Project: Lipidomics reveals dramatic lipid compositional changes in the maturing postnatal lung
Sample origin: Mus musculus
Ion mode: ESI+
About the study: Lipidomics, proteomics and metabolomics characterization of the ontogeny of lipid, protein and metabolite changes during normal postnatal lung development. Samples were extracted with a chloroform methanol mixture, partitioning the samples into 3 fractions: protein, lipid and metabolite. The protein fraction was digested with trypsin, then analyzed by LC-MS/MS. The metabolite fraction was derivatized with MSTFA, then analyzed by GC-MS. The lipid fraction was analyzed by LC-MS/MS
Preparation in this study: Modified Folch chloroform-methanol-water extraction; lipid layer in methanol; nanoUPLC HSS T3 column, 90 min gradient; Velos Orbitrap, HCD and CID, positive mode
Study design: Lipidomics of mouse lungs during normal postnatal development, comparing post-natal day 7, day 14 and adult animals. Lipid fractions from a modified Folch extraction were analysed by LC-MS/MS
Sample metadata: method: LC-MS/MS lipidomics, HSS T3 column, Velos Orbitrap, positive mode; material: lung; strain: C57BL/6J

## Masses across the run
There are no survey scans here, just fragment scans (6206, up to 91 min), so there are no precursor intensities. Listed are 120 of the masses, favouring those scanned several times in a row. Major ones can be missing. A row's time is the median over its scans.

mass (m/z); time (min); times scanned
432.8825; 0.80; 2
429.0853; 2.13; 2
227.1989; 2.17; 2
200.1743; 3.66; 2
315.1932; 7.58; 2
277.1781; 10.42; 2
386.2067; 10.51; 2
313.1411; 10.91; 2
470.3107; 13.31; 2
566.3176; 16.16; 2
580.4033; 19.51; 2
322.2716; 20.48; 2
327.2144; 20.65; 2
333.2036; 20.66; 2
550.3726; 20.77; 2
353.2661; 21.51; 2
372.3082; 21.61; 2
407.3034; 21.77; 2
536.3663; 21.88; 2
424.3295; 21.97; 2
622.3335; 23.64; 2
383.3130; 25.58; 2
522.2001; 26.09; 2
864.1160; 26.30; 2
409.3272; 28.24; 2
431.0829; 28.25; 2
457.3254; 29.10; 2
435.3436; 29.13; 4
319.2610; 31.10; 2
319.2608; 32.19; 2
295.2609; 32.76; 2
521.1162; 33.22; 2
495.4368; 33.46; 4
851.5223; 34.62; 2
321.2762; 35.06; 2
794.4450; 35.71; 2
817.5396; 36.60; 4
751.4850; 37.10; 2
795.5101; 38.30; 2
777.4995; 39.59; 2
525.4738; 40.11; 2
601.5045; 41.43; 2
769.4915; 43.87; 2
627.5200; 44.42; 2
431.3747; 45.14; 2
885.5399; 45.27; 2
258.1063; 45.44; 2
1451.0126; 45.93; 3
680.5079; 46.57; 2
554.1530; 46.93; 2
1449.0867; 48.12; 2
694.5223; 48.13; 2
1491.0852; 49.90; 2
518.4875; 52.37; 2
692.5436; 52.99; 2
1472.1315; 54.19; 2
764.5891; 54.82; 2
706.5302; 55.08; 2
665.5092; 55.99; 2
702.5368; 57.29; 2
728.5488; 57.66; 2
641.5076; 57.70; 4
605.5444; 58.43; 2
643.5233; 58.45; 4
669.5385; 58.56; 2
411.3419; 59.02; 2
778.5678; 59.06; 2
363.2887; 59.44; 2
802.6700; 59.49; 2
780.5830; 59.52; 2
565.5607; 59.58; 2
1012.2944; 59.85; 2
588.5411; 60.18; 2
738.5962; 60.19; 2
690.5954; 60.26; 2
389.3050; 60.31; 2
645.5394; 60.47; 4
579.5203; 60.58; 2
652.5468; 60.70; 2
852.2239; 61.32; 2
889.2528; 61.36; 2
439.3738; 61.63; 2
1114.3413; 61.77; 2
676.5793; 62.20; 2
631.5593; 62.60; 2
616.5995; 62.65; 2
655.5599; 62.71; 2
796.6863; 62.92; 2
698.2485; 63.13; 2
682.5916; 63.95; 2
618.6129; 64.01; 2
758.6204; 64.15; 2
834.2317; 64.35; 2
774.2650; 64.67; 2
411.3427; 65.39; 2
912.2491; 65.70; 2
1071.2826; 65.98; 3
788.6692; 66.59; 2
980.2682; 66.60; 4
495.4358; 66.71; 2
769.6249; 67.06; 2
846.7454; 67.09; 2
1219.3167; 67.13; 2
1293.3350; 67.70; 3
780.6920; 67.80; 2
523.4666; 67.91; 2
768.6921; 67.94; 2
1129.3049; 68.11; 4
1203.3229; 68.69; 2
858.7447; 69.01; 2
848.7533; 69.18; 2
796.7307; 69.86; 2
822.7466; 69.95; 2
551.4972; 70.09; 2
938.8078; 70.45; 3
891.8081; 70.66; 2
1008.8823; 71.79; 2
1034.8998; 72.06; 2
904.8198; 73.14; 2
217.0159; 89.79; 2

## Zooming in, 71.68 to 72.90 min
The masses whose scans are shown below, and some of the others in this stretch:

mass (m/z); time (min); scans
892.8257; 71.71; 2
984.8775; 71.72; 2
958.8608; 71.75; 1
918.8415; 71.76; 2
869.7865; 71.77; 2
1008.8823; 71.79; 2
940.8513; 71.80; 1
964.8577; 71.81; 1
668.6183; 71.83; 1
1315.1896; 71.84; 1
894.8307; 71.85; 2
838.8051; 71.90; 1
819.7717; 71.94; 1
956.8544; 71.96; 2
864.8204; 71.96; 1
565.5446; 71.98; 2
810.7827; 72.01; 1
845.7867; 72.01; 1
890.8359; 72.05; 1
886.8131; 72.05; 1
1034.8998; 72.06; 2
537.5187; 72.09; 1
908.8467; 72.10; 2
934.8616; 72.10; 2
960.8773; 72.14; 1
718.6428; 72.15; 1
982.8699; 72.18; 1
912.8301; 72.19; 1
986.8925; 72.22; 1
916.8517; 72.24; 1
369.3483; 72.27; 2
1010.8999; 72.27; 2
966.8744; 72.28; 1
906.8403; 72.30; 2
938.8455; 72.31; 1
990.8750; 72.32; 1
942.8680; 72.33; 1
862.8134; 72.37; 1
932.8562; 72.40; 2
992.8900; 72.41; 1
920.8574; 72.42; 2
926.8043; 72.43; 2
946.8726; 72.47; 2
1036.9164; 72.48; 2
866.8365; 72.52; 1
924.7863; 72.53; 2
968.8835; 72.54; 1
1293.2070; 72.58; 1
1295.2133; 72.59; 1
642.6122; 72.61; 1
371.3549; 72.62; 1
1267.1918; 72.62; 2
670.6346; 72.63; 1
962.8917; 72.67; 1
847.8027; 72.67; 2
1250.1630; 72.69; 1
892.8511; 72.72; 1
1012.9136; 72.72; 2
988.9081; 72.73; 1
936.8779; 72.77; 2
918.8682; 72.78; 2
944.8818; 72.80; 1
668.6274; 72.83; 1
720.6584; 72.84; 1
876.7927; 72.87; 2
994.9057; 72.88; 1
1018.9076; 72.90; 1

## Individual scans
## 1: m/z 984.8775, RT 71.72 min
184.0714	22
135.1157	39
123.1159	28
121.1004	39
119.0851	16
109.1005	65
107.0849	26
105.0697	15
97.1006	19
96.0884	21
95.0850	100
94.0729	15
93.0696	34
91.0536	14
Tentative composition C63H116NO6+.

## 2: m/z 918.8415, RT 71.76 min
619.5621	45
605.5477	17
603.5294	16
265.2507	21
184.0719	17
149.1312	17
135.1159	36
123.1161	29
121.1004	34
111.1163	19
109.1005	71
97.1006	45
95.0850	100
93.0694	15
[M+NH4]+ of TG 55:2, C58H108O6 (rule-based lipid annotation).

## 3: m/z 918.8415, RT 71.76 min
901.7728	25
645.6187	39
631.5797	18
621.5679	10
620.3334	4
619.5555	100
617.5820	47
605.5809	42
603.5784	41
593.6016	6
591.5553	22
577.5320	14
Assigned ions: 617.5820 C41H77O3+, 605.5809 C40H77O3+. The ion is C58H112NO6+.

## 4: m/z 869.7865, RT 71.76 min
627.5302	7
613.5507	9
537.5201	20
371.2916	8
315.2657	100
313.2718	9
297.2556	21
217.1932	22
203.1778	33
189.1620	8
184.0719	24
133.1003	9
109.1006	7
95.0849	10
C57H105O5+; most likely C57H104O5 as [M+H]+. No structure assigned. Likely class: Glycerolipids.

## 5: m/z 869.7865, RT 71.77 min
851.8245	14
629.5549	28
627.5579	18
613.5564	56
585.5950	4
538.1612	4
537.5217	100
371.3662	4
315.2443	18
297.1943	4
Fragments: 537.5217 C35H69O3+, 371.3662 C27H47+. Tentative composition C57H105O5+.

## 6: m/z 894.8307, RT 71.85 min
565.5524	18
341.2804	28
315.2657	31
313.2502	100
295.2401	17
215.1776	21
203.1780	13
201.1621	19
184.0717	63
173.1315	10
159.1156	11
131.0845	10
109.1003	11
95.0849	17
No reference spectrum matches. No formula scored well. Low-mass fragments fit 173.1315 C13H17+, 159.1156 C12H15+, 131.0845 C10H11+, 109.1003 C8H13+, 95.0849 C7H11+.

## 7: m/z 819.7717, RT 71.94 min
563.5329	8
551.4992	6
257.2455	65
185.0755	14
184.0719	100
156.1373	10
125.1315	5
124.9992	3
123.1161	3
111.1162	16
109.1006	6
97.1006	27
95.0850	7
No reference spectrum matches. No formula scored well. Low-mass fragments fit 111.1162 C8H15+, 109.1006 C8H13+, 97.1006 C7H13+, 95.0850 C7H11+.

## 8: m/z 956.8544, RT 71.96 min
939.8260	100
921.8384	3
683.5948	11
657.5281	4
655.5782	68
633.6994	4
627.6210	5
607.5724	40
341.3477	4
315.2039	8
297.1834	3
The ion is C61H114NO6+. This scan alone may not settle the call.

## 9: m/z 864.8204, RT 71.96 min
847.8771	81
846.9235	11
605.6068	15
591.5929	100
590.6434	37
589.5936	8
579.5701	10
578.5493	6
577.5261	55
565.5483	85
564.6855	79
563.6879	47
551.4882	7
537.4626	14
Tentative composition C55H108NO5+. The selected precursor is its M+2 isotope peak.

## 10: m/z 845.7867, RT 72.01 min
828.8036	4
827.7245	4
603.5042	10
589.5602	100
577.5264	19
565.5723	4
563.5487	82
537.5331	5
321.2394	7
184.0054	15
Tentative composition C55H105O5+. Much of the strong signal is not assigned to this ion.

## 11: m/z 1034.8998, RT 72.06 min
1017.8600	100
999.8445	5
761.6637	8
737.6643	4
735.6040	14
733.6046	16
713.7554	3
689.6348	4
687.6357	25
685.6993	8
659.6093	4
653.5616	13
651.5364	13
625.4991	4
Fragment formulas: 733.6046 C49H81O4+, 659.6093 C47H79O+. Tentative composition C67H120NO6+.

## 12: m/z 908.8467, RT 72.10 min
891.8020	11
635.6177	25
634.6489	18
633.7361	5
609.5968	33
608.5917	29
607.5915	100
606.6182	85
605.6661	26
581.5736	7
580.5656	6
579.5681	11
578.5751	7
Tentative composition C57H112NO6+. The selected precursor is its M+2 isotope peak.

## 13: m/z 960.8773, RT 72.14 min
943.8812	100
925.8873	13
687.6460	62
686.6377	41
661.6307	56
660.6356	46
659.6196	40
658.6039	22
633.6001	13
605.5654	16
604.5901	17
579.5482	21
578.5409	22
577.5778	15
Tentative composition C61H116NO6+. The selected precursor is its M+2 isotope peak.

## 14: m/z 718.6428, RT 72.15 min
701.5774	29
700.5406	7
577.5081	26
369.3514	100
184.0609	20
Level 3: CE 22:4 | C49H80O2 | [M+NH4]+.

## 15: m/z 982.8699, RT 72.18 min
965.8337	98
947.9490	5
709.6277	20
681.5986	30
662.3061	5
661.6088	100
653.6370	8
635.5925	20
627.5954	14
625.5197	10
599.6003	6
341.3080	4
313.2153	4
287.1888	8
Tentative composition C63H116NO6+.

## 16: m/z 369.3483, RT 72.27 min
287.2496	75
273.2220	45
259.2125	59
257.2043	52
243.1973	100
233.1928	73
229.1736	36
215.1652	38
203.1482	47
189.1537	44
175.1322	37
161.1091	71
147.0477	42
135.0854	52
The ion is C27H45+. This scan alone may not settle the call. Much of the strong signal is not assigned to this ion.

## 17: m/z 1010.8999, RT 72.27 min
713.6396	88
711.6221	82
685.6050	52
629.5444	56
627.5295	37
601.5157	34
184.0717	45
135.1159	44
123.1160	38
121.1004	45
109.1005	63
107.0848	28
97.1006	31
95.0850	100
Lipid: TG 62:5 (C65H116O6, [M+NH4]+).

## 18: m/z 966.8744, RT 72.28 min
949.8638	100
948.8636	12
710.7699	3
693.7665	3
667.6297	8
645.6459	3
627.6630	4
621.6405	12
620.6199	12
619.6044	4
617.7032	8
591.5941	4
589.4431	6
C63H116NO5+; most likely C63H115NO5 as [M+H]+. No structure assigned.

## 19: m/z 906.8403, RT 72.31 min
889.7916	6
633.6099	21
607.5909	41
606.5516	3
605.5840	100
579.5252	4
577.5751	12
C57H112NO6+; most likely C57H108O6 as [M+NH4]+. No structure assigned. Likely class: Glycerolipids. This scan alone may not settle the call.

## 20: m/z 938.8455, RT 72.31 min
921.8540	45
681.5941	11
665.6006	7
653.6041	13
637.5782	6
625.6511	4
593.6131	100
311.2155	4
Tentative composition C61H112NO5+. This scan alone may not settle the call.

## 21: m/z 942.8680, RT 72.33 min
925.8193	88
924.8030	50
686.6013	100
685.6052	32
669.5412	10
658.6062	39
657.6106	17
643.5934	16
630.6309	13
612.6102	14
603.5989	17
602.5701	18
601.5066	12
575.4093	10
Tentative composition C61H114NO5+. The selected precursor is its M+2 isotope peak.

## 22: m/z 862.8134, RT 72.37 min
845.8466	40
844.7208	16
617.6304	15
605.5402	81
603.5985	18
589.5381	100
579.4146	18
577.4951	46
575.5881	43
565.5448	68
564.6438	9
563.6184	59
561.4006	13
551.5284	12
Tentative composition C55H108NO5+. This scan alone may not settle the call.

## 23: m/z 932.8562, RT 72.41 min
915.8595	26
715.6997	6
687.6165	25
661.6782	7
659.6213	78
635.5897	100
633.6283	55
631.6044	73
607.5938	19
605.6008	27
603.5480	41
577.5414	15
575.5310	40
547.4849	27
Tentative composition C59H114NO6+.

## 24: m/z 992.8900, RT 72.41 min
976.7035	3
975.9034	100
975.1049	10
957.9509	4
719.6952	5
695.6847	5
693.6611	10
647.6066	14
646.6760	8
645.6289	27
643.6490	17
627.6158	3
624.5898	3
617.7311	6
Assigned ions: 647.6066 C46H79O+, 645.6289 C47H81+. Tentative composition C65H118NO5+.

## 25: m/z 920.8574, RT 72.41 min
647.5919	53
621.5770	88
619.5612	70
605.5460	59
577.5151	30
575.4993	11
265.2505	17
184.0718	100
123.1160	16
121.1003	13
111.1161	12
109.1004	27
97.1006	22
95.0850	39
Fragments: 647.5919 C42H79O4+, 621.5770 C40H77O4+, 619.5612 C40H75O4+, 605.5460 C39H73O4+, 577.5151 C37H69O4+, 95.0850 C7H11+. triacylglycerol; TG 55:1; C58H110O6; [M+NH4]+. Sum composition; the individual chains are not resolved.

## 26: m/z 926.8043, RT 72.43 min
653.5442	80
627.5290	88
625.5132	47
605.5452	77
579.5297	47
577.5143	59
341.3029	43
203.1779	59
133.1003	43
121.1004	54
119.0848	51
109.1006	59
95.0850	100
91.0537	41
[M+NH4]+ of TG 56:5, C59H104O6 (rule-based lipid annotation).

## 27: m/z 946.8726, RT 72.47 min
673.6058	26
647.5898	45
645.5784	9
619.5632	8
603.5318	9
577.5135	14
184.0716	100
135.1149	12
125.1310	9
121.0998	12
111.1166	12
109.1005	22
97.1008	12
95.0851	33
Assigned product ions: 673.6058 C44H81O4+, 647.5898 C42H79O4+, 109.1005 C8H13+, 95.0851 C7H11+. triacylglycerol; TG 57:2; C60H112O6; [M+NH4]+.

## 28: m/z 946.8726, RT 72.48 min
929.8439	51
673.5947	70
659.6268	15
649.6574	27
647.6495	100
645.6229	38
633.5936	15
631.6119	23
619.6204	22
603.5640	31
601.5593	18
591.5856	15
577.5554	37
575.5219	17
Tentative composition C60H116NO6+.

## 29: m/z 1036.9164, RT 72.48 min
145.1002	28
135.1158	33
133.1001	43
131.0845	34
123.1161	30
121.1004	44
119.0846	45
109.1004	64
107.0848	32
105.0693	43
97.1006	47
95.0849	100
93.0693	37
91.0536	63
Tentative composition C67H122NO6+.

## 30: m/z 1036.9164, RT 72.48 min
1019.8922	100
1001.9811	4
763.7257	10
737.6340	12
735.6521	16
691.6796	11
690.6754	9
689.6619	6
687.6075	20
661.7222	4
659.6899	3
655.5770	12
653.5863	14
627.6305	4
Fragments: 1019.8922 C67H119O6+, 763.7257 C53H95O2+, 690.6754 C45H88NO3+, 653.5863 C44H77O3+. C67H122NO6+; most likely C67H118O6 as [M+NH4]+. No structure assigned. Likely class: Glycerolipids.

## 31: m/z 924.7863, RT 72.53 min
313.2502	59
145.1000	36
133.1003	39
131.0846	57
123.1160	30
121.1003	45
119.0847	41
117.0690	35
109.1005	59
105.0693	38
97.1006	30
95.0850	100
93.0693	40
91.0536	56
C59H106NO6+; most likely C59H102O6 as [M+NH4]+. No structure assigned. Likely class: Glycerolipids.

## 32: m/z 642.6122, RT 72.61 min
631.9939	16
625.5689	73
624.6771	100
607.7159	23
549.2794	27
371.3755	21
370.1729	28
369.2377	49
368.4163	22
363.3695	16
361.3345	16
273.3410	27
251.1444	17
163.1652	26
Tentative composition C43H80NO2+. This scan alone may not settle the call. Much of the strong signal is not assigned to this ion.

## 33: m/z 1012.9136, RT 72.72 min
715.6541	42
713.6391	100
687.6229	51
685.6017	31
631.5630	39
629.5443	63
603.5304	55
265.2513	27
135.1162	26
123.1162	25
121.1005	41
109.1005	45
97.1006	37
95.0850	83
Assigned ions: 713.6391 C47H85O4+, 629.5443 C41H73O4+, 603.5304 C39H71O4+, 95.0850 C7H11+. triacylglycerol; TG 62:4; C65H118O6; [M+NH4]+. Sum composition; the individual chains are not resolved.

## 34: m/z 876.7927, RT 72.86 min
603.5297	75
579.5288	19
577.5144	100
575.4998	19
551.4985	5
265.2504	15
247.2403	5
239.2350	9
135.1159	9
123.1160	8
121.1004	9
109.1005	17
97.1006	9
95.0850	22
triacylglycerol; TG 52:2; C55H102O6; [M+NH4]+.

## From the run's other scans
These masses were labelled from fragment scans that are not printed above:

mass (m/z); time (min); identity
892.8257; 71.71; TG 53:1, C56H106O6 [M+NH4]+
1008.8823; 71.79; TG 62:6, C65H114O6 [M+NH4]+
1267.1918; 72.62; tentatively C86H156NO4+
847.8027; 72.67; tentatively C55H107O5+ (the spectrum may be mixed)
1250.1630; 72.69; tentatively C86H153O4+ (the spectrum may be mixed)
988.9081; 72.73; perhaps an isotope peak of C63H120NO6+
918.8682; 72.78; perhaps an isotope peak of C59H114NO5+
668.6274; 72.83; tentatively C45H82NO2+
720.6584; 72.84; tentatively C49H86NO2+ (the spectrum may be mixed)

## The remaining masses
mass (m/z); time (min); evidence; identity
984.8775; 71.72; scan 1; perhaps an isotope peak of C63H116NO6+
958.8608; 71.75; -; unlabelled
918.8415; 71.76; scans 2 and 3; TG 55:2, C58H108O6 [M+NH4]+
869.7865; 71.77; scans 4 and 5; probably C57H104O5 [M+H]+
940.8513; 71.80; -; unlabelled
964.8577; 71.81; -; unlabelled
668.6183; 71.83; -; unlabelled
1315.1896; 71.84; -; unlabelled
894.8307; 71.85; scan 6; unlabelled
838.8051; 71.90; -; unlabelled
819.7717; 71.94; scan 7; unlabelled
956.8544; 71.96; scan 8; probably C61H114NO6+
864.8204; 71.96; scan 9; perhaps an isotope peak of C55H108NO5+
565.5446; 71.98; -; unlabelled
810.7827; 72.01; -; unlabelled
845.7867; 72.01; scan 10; tentatively C55H105O5+ (the spectrum may be mixed)
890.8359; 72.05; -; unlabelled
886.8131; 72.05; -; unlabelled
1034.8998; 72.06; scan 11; tentatively C67H120NO6+
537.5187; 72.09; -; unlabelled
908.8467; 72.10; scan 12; perhaps an isotope peak of C57H112NO6+
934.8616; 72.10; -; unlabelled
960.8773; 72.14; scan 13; perhaps an isotope peak of C61H116NO6+
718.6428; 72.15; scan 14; CE 22:4, C49H80O2 [M+NH4]+
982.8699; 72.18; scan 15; tentatively C63H116NO6+
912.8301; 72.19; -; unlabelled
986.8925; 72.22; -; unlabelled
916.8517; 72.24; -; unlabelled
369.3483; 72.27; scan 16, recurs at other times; probably C27H45+ (the spectrum may be mixed) (perhaps background, or a peak's tail)
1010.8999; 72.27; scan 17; TG 62:5, C65H116O6 [M+NH4]+
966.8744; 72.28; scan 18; probably C63H115NO5 [M+H]+
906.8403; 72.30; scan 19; probably C57H108O6 [M+NH4]+
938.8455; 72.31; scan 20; tentatively C61H112NO5+
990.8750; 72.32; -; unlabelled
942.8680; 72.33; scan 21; perhaps an isotope peak of C61H114NO5+
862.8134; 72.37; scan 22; tentatively C55H108NO5+
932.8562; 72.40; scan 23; tentatively C59H114NO6+
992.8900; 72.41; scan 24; tentatively C65H118NO5+
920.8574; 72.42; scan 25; TG 55:1, C58H110O6 [M+NH4]+
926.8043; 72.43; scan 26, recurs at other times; TG 56:5, C59H104O6 [M+NH4]+ (perhaps background, or a peak's tail)
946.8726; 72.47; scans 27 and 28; TG 57:2, C60H112O6 [M+NH4]+
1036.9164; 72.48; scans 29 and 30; probably C67H118O6 [M+NH4]+
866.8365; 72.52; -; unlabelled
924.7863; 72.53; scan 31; probably C59H102O6 [M+NH4]+
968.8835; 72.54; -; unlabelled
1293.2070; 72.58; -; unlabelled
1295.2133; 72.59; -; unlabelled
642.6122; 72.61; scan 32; tentatively C43H80NO2+ (the spectrum may be mixed)
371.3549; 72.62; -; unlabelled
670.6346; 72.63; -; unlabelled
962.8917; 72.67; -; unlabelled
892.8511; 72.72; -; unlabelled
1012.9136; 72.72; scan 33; TG 62:4, C65H118O6 [M+NH4]+
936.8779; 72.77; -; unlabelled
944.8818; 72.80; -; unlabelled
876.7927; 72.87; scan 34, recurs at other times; TG 52:2, C55H102O6 [M+NH4]+ (perhaps background, or a peak's tail)
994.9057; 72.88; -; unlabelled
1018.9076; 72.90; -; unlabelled